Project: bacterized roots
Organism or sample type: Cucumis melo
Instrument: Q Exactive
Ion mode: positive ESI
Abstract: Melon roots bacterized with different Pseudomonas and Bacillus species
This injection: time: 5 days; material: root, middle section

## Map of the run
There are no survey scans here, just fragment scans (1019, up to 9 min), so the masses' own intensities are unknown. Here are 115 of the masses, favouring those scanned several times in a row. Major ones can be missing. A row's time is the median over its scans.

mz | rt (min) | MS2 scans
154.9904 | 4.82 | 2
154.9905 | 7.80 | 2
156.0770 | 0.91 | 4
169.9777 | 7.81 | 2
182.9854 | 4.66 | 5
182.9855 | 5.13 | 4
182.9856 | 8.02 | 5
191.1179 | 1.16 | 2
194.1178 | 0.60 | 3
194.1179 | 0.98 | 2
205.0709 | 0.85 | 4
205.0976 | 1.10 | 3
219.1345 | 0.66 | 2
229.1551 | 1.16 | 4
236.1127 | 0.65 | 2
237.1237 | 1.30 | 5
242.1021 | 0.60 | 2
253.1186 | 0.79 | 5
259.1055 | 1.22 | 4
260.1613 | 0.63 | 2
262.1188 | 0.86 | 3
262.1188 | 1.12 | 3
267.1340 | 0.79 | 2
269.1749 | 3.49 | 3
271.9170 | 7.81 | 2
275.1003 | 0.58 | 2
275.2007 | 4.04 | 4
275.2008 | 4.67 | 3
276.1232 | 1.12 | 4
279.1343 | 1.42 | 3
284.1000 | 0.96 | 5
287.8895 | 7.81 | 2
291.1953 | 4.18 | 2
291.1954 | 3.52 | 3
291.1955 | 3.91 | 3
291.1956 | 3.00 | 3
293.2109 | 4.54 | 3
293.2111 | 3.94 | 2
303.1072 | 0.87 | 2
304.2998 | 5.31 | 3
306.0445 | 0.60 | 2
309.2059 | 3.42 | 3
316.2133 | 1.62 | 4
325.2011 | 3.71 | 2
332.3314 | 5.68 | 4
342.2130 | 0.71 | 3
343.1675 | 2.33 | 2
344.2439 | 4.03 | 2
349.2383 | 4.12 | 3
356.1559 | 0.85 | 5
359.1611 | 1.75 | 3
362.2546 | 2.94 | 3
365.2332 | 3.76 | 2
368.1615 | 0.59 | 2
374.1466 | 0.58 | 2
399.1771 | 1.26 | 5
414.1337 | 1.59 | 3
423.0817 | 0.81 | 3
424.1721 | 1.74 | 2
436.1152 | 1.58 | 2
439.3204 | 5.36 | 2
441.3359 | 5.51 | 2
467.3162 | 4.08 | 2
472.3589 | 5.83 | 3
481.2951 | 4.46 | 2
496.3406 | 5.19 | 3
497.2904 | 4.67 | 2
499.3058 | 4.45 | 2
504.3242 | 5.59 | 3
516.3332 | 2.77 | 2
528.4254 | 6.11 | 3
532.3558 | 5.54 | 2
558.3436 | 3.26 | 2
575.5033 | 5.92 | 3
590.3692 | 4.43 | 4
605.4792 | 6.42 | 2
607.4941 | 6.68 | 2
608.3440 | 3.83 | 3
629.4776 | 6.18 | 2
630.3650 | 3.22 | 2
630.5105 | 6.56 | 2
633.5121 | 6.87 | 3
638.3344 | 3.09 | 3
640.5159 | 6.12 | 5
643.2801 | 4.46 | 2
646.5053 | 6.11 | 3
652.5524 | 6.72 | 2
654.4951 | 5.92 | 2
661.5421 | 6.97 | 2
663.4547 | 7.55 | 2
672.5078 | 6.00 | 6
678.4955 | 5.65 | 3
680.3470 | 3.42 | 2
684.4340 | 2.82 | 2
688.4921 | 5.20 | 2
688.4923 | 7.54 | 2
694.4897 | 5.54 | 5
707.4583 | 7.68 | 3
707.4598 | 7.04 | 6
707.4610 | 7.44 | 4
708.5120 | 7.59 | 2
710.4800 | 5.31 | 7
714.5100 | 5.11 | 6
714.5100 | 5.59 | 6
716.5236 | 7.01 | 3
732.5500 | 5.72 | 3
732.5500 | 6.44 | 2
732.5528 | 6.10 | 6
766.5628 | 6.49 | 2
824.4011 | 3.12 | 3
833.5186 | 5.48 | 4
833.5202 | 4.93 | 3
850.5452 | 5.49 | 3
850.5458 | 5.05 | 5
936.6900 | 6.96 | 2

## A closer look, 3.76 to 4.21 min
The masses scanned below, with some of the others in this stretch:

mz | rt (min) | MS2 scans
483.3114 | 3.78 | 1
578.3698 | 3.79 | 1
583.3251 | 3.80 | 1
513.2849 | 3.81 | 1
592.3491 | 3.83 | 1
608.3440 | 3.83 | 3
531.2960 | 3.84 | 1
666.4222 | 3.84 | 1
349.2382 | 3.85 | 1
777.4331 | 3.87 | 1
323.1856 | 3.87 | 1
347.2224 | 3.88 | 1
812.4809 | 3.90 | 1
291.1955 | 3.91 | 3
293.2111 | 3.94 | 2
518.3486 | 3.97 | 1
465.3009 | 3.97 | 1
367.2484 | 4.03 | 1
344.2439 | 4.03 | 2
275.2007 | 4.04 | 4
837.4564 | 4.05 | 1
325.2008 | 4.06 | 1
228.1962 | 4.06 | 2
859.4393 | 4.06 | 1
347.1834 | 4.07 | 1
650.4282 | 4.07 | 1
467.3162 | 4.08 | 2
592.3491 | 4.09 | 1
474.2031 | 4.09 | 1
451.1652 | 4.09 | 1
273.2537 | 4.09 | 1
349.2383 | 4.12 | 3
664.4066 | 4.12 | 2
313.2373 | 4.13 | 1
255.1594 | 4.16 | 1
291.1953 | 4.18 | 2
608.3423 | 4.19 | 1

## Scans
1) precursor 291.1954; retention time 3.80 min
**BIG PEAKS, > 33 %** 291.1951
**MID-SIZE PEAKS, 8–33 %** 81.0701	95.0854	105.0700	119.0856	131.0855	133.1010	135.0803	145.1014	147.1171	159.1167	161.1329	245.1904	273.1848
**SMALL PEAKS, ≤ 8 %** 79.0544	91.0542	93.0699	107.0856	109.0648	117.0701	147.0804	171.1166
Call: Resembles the [M+H-H2O]+ spectrum of FA 18:4;O (m/z 275.2006); the precursor differs by +O. Ion formula C18H27O3+. Reads as an extra oxygen (hydroxylated or oxidized form). The formula is firmer than the structure.
Assigned peaks: 79.0544 C6H7+; 81.0701 C6H9+; 91.0542 C7H7+; 93.0699 C7H9+; 95.0854 C7H11+; 105.0700 C8H9+; 107.0856 C8H11+; 109.0648 C7H9O+; 117.0701 C9H9+; 119.0856 C9H11+; 131.0855 C10H11+; 133.1010 C10H13+; 135.0803 C9H11O+; 145.1014 C11H13+; 147.0804 C10H11O+; 147.1171 C11H15+; 159.1167 C12H15+; 161.1329 C12H17+; 171.1166 C13H15+; 245.1904 C17H25O+ (loss of CH2O2); 273.1848 C18H25O2+ (loss of H2O); 291.1951 precursor

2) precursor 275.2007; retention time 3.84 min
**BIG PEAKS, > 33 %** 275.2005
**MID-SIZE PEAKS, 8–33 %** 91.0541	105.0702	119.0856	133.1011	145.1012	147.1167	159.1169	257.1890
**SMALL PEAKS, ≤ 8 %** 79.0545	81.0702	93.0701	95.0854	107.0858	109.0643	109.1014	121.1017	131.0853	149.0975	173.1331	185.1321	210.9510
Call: Composition C18H27O2+; not identified further. Estimated probability 1.00. Likely class: Fatty Acyls.
Assigned peaks: 79.0545 C6H7+; 81.0702 C6H9+; 91.0541 C7H7+; 93.0701 C7H9+; 95.0854 C7H11+; 105.0702 C8H9+; 107.0858 C8H11+; 109.0643 C7H9O+; 109.1014 C8H13+; 119.0856 C9H11+; 131.0853 C10H11+; 133.1011 C10H13+; 145.1012 C11H13+; 147.1167 C11H15+; 159.1169 C12H15+; 173.1331 C13H17+; 185.1321 C14H17+ (loss of C4H10O2); 257.1890 C18H25O+ (loss of H2O); 275.2005 precursor

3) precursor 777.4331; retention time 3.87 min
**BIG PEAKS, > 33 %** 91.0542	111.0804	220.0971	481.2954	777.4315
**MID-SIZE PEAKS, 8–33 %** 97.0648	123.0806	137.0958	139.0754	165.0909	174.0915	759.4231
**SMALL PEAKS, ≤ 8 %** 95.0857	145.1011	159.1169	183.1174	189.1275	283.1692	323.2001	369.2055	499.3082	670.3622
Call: Neutral losses: H2O to 759.4231. Fragments with one fitting formula: 159.1169 C12H15+, 123.0806 C8H11O+, 95.0857 C7H11+, 91.0542 C7H7+. Commonly read as 91.0542 (benzyl or tropylium), though other structures fit.

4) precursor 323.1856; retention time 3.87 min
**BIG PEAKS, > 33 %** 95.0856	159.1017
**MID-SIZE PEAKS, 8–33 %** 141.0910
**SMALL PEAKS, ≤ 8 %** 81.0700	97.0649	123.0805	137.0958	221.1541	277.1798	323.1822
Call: Ion formula probably C18H27O5+. The call may need more than this one scan. Estimated probability 0.71.
Assigned peaks: 95.0856 C7H11+; 123.0805 C8H11O+; 137.0958 C9H13O+; 141.0910 C8H13O2+; 159.1017 C8H15O3+; 277.1798 C17H25O3+ (loss of CH2O2); 323.1822 precursor

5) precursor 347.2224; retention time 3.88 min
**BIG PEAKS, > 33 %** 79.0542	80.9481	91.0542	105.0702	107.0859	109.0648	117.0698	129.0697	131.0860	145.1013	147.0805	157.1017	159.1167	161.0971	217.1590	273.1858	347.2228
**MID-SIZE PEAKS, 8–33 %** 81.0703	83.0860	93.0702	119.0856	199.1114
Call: Composition C21H31O4+; not identified further. Estimated probability 0.99.
Assigned peaks: 79.0542 C6H7+; 81.0703 C6H9+; 83.0860 C6H11+; 91.0542 C7H7+; 93.0702 C7H9+; 105.0702 C8H9+; 107.0859 C8H11+; 109.0648 C7H9O+; 117.0698 C9H9+; 119.0856 C9H11+; 129.0697 C10H9+; 131.0860 C10H11+; 145.1013 C11H13+; 147.0805 C10H11O+; 157.1017 C12H13+; 159.1167 C12H15+; 161.0971 C11H13O+; 199.1114 C14H15O+; 217.1590 C15H21O+; 273.1858 C18H25O2+ (loss of C3H6O2); 347.2228 precursor

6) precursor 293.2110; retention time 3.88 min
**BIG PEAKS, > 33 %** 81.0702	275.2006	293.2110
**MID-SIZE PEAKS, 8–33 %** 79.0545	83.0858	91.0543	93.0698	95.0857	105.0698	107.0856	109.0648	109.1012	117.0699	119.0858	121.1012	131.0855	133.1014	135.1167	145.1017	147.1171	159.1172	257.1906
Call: Composition C18H29O3+; not identified further. May be an in-source fragment. Estimated probability 1.00.
Assigned peaks: 79.0545 C6H7+; 81.0702 C6H9+; 83.0858 C6H11+; 91.0543 C7H7+; 93.0698 C7H9+; 95.0857 C7H11+; 105.0698 C8H9+; 107.0856 C8H11+; 109.0648 C7H9O+; 109.1012 C8H13+; 117.0699 C9H9+; 119.0858 C9H11+; 131.0855 C10H11+; 133.1014 C10H13+; 135.1167 C10H15+; 145.1017 C11H13+; 147.1171 C11H15+; 159.1172 C12H15+; 257.1906 C18H25O+ (loss of 2 H2O); 275.2006 C18H27O2+ (loss of H2O); 293.2110 precursor

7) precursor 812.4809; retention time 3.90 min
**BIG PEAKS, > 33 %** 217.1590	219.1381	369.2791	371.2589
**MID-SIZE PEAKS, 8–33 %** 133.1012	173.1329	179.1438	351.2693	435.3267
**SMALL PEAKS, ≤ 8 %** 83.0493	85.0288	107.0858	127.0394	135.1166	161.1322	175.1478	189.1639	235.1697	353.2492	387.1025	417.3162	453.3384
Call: Ion C42H70NO14+, likely [M+NH4]+ of C42H66O14; structure open. Estimated probability 0.77.
Assigned peaks: 83.0493 C5H7O+; 85.0288 C4H5O2+; 107.0858 C8H11+; 127.0394 C6H7O3+; 133.1012 C10H13+; 135.1166 C10H15+; 161.1322 C12H17+; 173.1329 C13H17+; 175.1478 C13H19+; 179.1438 C12H19O+; 189.1639 C14H21+; 217.1590 C15H21O+; 219.1381 C14H19O2+; 235.1697 C15H23O2+; 351.2693 C25H35O+; 353.2492 C24H33O2+; 369.2791 C25H37O2+; 371.2589 C24H35O3+; 387.1025 C27H15O3+; 417.3162 C30H41O+; 435.3267 C30H43O2+; 453.3384 C30H45O3+

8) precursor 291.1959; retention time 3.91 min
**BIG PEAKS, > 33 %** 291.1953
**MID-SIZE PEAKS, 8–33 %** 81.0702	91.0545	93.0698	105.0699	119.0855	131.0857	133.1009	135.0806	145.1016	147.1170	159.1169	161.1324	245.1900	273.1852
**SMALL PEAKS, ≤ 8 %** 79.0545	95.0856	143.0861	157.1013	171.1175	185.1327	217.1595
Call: Composition C18H27O3+; not identified further. Estimated probability 1.00.
Assigned peaks: 79.0545 C6H7+; 81.0702 C6H9+; 91.0545 C7H7+; 93.0698 C7H9+; 95.0856 C7H11+; 105.0699 C8H9+; 119.0855 C9H11+; 131.0857 C10H11+; 133.1009 C10H13+; 135.0806 C9H11O+; 143.0861 C11H11+; 145.1016 C11H13+; 147.1170 C11H15+; 157.1013 C12H13+; 159.1169 C12H15+; 161.1324 C12H17+; 171.1175 C13H15+; 185.1327 C14H17+; 217.1595 C15H21O+ (loss of C3H6O2); 245.1900 C17H25O+ (loss of CH2O2); 273.1852 C18H25O2+ (loss of H2O); 291.1953 precursor

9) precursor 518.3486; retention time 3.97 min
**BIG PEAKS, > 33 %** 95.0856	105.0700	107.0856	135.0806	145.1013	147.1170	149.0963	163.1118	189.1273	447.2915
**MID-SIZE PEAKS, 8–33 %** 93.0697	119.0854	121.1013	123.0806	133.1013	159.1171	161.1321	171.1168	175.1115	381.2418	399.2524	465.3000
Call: Ion C30H48NO6+, likely [M+NH4]+ of C30H44O6; structure open. Estimated probability 0.99.
Assigned peaks: 93.0697 C7H9+; 95.0856 C7H11+; 105.0700 C8H9+; 107.0856 C8H11+; 119.0854 C9H11+; 123.0806 C8H11O+; 133.1013 C10H13+; 135.0806 C9H11O+; 145.1013 C11H13+; 147.1170 C11H15+; 149.0963 C10H13O+; 159.1171 C12H15+; 161.1321 C12H17+; 163.1118 C11H15O+; 171.1168 C13H15+; 175.1115 C12H15O+; 189.1273 C13H17O+; 399.2524 C25H35O4+; 447.2915 C30H39O3+; 465.3000 C30H41O4+ (loss of 2 H2O + NH3)

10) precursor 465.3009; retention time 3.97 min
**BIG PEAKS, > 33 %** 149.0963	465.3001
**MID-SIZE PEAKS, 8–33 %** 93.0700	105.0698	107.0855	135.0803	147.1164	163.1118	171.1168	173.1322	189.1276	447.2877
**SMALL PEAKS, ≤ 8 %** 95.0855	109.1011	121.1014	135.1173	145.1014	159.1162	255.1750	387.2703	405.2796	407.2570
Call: Elutes with scan 9, and the two masses fit one molecule, C30H44O6, as [M+NH4]+ there and [M+H-2H2O]+ here. The ion is then C30H41O4+.
Assigned peaks: 93.0700 C7H9+; 95.0855 C7H11+; 105.0698 C8H9+; 107.0855 C8H11+; 109.1011 C8H13+; 135.0803 C9H11O+; 135.1173 C10H15+; 145.1014 C11H13+; 147.1164 C11H15+; 149.0963 C10H13O+; 159.1162 C12H15+; 163.1118 C11H15O+; 171.1168 C13H15+; 173.1322 C13H17+; 189.1276 C13H17O+; 255.1750 C18H23O+; 387.2703 C28H35O+ (loss of C2H6O3); 405.2796 C28H37O2+ (loss of C2H4O2); 407.2570 C27H35O3+ (loss of C3H6O); 447.2877 C30H39O3+ (loss of H2O); 465.3001 precursor

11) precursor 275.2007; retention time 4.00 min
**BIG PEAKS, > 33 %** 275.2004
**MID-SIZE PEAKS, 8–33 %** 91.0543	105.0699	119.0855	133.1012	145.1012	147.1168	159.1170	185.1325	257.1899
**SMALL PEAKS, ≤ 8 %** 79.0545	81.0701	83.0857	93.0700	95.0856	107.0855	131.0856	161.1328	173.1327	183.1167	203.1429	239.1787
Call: Composition C18H27O2+; not identified further. Estimated probability 1.00. Likely class: Fatty Acyls.
Assigned peaks: 79.0545 C6H7+; 81.0701 C6H9+; 83.0857 C6H11+; 91.0543 C7H7+; 93.0700 C7H9+; 95.0856 C7H11+; 105.0699 C8H9+; 107.0855 C8H11+; 119.0855 C9H11+; 131.0856 C10H11+; 133.1012 C10H13+; 145.1012 C11H13+; 147.1168 C11H15+; 159.1170 C12H15+; 161.1328 C12H17+; 173.1327 C13H17+; 185.1325 C14H17+ (loss of C4H10O2); 203.1429 C14H19O+ (loss of C4H8O); 239.1787 C18H23+ (loss of 2 H2O); 257.1899 C18H25O+ (loss of H2O); 275.2004 precursor

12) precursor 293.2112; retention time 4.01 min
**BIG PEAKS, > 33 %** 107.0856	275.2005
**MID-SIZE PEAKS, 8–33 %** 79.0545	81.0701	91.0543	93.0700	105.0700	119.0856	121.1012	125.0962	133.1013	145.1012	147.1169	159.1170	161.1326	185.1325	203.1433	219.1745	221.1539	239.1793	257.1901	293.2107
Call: Composition C18H29O3+; not identified further. Estimated probability 1.00.
Assigned peaks: 79.0545 C6H7+; 81.0701 C6H9+; 91.0543 C7H7+; 93.0700 C7H9+; 105.0700 C8H9+; 107.0856 C8H11+; 119.0856 C9H11+; 125.0962 C8H13O+; 133.1013 C10H13+; 145.1012 C11H13+; 147.1169 C11H15+; 159.1170 C12H15+; 161.1326 C12H17+; 203.1433 C14H19O+ (loss of C4H10O2); 219.1745 C15H23O+ (loss of C3H6O2); 221.1539 C14H21O2+ (loss of C4H8O); 239.1793 C18H23+ (loss of 3 H2O); 257.1901 C18H25O+ (loss of 2 H2O); 275.2005 C18H27O2+ (loss of H2O); 293.2107 precursor

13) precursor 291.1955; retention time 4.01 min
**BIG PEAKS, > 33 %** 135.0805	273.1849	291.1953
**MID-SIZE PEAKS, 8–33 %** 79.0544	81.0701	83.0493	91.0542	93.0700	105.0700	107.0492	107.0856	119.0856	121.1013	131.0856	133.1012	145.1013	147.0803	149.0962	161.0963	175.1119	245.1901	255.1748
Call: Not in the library, but it fragments like 8-[3-oxo-2-[(E)-pent-2-enyl]cyclopenten-1-yl]octanoic acid (CCC=CCC1=C(CCCCCCCC(=O)O)CCC1=O) offset by -2.0157 = -H2. So [M+H]+ of C18H26O3. Most simply two fewer hydrogens (one more ring or double bond), position undetermined. Treat the relationship as a lead only.
Assigned peaks: 79.0544 C6H7+; 81.0701 C6H9+; 91.0542 C7H7+; 93.0700 C7H9+; 105.0700 C8H9+; 107.0492 C7H7O+; 107.0856 C8H11+; 119.0856 C9H11+; 131.0856 C10H11+; 133.1012 C10H13+; 135.0805 C9H11O+; 145.1013 C11H13+; 147.0803 C10H11O+; 149.0962 C10H13O+; 161.0963 C11H13O+; 175.1119 C12H15O+; 245.1901 C17H25O+ (loss of CH2O2); 255.1748 C18H23O+ (loss of 2 H2O); 273.1849 C18H25O2+ (loss of H2O); 291.1953 precursor

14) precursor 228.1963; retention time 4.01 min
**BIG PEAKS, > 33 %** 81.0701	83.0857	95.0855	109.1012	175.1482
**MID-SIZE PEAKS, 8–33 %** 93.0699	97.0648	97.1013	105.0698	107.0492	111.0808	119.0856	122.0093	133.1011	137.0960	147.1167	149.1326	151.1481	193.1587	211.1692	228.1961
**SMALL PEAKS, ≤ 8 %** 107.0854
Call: Composition C13H26NO2+; not identified further. Estimated probability 1.00. Likely class: Fatty Acyls.
Assigned peaks: 81.0701 C6H9+; 83.0857 C6H11+; 93.0699 C7H9+; 95.0855 C7H11+; 97.0648 C6H9O+; 97.1013 C7H13+; 105.0698 C8H9+; 107.0492 C7H7O+; 107.0854 C8H11+; 109.1012 C8H13+; 111.0808 C7H11O+; 119.0856 C9H11+; 133.1011 C10H13+; 147.1167 C11H15+; 149.1326 C11H17+; 151.1481 C11H19+ (loss of C2H7NO2); 175.1482 C13H19+ (loss of 2 H2O + NH3); 193.1587 C13H21O+ (loss of H2O + NH3); 211.1692 C13H23O2+ (loss of NH3); 228.1961 precursor

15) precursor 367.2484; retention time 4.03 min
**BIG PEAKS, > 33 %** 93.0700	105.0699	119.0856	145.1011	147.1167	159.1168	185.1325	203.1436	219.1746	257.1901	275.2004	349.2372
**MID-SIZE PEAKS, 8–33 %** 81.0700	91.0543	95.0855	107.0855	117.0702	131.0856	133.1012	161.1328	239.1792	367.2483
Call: Composition C21H35O5+; not identified further. Estimated probability 0.99.
Assigned peaks: 81.0700 C6H9+; 91.0543 C7H7+; 93.0700 C7H9+; 95.0855 C7H11+; 105.0699 C8H9+; 107.0855 C8H11+; 117.0702 C9H9+; 119.0856 C9H11+; 131.0856 C10H11+; 133.1012 C10H13+; 145.1011 C11H13+; 147.1167 C11H15+; 159.1168 C12H15+; 161.1328 C12H17+; 185.1325 C14H17+; 203.1436 C14H19O+; 219.1746 C15H23O+; 239.1792 C18H23+; 257.1901 C18H25O+; 275.2004 C18H27O2+ (loss of C3H8O3); 349.2372 C21H33O4+ (loss of H2O); 367.2483 precursor

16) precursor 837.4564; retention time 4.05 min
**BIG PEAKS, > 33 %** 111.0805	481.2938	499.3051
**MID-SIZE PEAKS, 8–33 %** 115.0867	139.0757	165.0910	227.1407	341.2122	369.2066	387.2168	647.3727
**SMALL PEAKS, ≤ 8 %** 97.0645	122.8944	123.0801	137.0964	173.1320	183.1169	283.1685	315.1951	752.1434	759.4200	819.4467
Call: Fragments with one fitting formula: 173.1320 C13H17+, 137.0964 C9H13O+, 115.0867 C5H11N2O+.

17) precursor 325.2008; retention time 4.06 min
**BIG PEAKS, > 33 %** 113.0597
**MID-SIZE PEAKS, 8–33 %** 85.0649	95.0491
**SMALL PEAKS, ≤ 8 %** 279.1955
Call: Ion formula probably C18H29O5+. Estimated probability 0.87.
Assigned peaks: 85.0649 C5H9O+; 95.0491 C6H7O+; 113.0597 C6H9O2+; 279.1955 C17H27O3+ (loss of CH2O2)

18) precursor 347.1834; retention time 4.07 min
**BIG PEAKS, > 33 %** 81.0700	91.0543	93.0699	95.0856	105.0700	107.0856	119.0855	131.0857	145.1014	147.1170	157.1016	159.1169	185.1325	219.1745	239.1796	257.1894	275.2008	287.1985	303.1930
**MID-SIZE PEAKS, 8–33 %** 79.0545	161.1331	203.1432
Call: Ion formula probably C18H28NaO5+. Estimated probability 0.79.
Assigned peaks: 79.0545 C6H7+; 81.0700 C6H9+; 91.0543 C7H7+; 93.0699 C7H9+; 95.0856 C7H11+; 105.0700 C8H9+; 107.0856 C8H11+; 119.0855 C9H11+; 131.0857 C10H11+; 145.1014 C11H13+; 147.1170 C11H15+; 157.1016 C12H13+; 159.1169 C12H15+; 161.1331 C12H17+; 185.1325 C14H17+; 203.1432 C14H19O+; 219.1745 C15H23O+; 303.1930 C17H28NaO3+ (loss of CO2)

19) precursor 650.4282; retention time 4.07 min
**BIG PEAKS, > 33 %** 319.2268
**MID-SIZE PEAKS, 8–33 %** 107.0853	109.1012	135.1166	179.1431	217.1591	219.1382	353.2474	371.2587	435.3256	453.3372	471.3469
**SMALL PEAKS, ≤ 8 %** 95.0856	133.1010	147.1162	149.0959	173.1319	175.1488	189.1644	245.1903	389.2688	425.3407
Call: Ion C36H60NO9+, likely [M+NH4]+ of C36H56O9; structure open. Estimated probability 0.81.
Assigned peaks: 107.0853 C8H11+; 109.1012 C8H13+; 133.1010 C10H13+; 135.1166 C10H15+; 149.0959 C10H13O+; 173.1319 C13H17+; 175.1488 C13H19+; 179.1431 C12H19O+; 189.1644 C14H21+; 217.1591 C15H21O+; 219.1382 C14H19O2+; 245.1903 C17H25O+; 319.2268 C20H31O3+; 353.2474 C24H33O2+; 371.2587 C24H35O3+; 389.2688 C24H37O4+; 453.3372 C30H45O3+; 471.3469 C30H47O4+
Chance of each structure for C36H56O9 [M+NH4]+: CC(C)=CC1CC(C)(O)C2C(CC3(C)C4CC=C5C(CCC(OC6OC(CO)C(O)C(O)C6O)C5(C)C)C4(C)C(=O)CC23C)O1 (in silico): 14%; something else: 86%

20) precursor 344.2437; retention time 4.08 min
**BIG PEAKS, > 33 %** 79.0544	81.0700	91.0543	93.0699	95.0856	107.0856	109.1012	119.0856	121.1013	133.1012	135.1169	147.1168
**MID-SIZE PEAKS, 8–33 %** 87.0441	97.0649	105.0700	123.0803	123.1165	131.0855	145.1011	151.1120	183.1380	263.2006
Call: Ion C18H34NO5+, likely [M+NH4]+ of C18H30O5; structure open. Estimated probability 0.90.
Assigned peaks: 79.0544 C6H7+; 81.0700 C6H9+; 87.0441 C4H7O2+; 91.0543 C7H7+; 93.0699 C7H9+; 95.0856 C7H11+; 97.0649 C6H9O+; 105.0700 C8H9+; 107.0856 C8H11+; 109.1012 C8H13+; 119.0856 C9H11+; 123.0803 C8H11O+; 123.1165 C9H15+; 131.0855 C10H11+; 133.1012 C10H13+; 135.1169 C10H15+; 145.1011 C11H13+; 147.1168 C11H15+; 151.1120 C10H15O+; 183.1380 C11H19O2+; 263.2006 C17H27O2+

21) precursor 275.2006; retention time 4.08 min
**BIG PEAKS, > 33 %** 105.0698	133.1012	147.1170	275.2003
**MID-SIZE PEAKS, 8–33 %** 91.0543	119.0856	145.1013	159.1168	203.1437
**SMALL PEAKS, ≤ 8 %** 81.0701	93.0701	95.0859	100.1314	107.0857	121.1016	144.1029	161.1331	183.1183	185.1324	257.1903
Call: Composition C18H27O2+; not identified further. Estimated probability 1.00. Likely class: Fatty Acyls.
Assigned peaks: 81.0701 C6H9+; 91.0543 C7H7+; 93.0701 C7H9+; 95.0859 C7H11+; 105.0698 C8H9+; 107.0857 C8H11+; 119.0856 C9H11+; 133.1012 C10H13+; 145.1013 C11H13+; 147.1170 C11H15+; 159.1168 C12H15+; 161.1331 C12H17+; 185.1324 C14H17+ (loss of C4H10O2); 203.1437 C14H19O+ (loss of C4H8O); 257.1903 C18H25O+ (loss of H2O); 275.2003 precursor

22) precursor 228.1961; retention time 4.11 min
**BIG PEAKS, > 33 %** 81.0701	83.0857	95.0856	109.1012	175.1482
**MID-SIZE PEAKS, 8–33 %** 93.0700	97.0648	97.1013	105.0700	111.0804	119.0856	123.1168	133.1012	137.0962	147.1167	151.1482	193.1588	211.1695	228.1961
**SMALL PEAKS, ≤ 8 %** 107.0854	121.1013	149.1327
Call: Composition C13H26NO2+; not identified further. Estimated probability 1.00. Likely class: Fatty Acyls.
Assigned peaks: 81.0701 C6H9+; 83.0857 C6H11+; 93.0700 C7H9+; 95.0856 C7H11+; 97.0648 C6H9O+; 97.1013 C7H13+; 105.0700 C8H9+; 107.0854 C8H11+; 109.1012 C8H13+; 111.0804 C7H11O+; 119.0856 C9H11+; 123.1168 C9H15+; 133.1012 C10H13+; 147.1167 C11H15+; 149.1327 C11H17+; 151.1482 C11H19+ (loss of C2H7NO2); 175.1482 C13H19+ (loss of 2 H2O + NH3); 193.1588 C13H21O+ (loss of H2O + NH3); 211.1695 C13H23O2+ (loss of NH3); 228.1961 precursor

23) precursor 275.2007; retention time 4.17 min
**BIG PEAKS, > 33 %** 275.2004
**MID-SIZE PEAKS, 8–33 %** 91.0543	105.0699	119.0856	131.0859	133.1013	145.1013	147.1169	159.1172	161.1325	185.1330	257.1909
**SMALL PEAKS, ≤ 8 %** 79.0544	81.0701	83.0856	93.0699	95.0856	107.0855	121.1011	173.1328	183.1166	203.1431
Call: Composition C18H27O2+; not identified further. Estimated probability 1.00. Likely class: Fatty Acyls.
Assigned peaks: 79.0544 C6H7+; 81.0701 C6H9+; 83.0856 C6H11+; 91.0543 C7H7+; 93.0699 C7H9+; 95.0856 C7H11+; 105.0699 C8H9+; 107.0855 C8H11+; 119.0856 C9H11+; 131.0859 C10H11+; 133.1013 C10H13+; 145.1013 C11H13+; 147.1169 C11H15+; 159.1172 C12H15+; 161.1325 C12H17+; 173.1328 C13H17+; 185.1330 C14H17+ (loss of C4H10O2); 203.1431 C14H19O+ (loss of C4H8O); 257.1909 C18H25O+ (loss of H2O); 275.2004 precursor

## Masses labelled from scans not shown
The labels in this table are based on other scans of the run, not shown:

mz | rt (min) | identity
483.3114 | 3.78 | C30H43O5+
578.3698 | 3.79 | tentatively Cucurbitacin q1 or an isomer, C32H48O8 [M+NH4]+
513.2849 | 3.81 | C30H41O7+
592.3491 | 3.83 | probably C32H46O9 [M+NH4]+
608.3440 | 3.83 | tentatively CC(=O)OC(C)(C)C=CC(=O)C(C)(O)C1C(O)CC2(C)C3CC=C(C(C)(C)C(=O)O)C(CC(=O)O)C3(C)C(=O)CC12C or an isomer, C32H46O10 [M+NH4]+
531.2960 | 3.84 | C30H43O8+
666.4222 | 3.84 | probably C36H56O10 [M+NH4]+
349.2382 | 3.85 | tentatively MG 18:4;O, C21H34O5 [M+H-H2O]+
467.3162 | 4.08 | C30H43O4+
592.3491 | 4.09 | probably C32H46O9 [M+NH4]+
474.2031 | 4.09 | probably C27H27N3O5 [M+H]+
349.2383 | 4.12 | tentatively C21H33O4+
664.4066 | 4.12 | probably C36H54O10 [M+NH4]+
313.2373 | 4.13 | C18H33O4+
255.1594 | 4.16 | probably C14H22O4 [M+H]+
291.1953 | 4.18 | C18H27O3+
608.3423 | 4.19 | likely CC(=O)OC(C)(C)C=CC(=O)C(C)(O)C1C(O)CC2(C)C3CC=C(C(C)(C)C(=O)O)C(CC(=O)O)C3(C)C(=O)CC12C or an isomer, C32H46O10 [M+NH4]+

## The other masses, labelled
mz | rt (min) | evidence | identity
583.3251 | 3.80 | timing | probably [M+Na]+ of the molecule that gives 578.3698 (tentatively Cucurbitacin q1 or an isomer)
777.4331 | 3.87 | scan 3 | unassigned
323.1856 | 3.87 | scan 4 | tentatively C18H27O5+
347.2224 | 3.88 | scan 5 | C21H31O4+
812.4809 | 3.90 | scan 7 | probably C42H66O14 [M+NH4]+
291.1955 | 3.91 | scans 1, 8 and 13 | probably C18H26O3 [M+H]+
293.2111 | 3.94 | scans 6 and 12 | C18H29O3+
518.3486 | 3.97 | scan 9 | probably C30H44O6 [M+NH4]+
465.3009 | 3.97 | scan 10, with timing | probably [M+H-2H2O]+ of the molecule that gives 518.3486 (C30H44O6)
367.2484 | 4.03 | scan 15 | C21H35O5+
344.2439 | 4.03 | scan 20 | probably C18H30O5 [M+NH4]+
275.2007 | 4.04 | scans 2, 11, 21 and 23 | C18H27O2+
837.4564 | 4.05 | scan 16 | unassigned
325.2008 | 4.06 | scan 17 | tentatively C18H29O5+
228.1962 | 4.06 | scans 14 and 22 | C13H26NO2+
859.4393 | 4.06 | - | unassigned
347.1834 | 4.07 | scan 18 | tentatively C18H28NaO5+
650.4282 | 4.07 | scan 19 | probably C36H56O9 [M+NH4]+
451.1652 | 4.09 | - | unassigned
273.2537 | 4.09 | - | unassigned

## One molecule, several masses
- At 3.79 min, 2 masses probably come from one molecule, tentatively Cucurbitacin q1 or an isomer (C32H48O8): 578.3698 [M+NH4]+ and 583.3251 [M+Na]+.
- At 3.97 min, 2 masses probably come from one molecule, C30H44O6: 518.3486 [M+NH4]+ and 465.3009 [M+H-2H2O]+.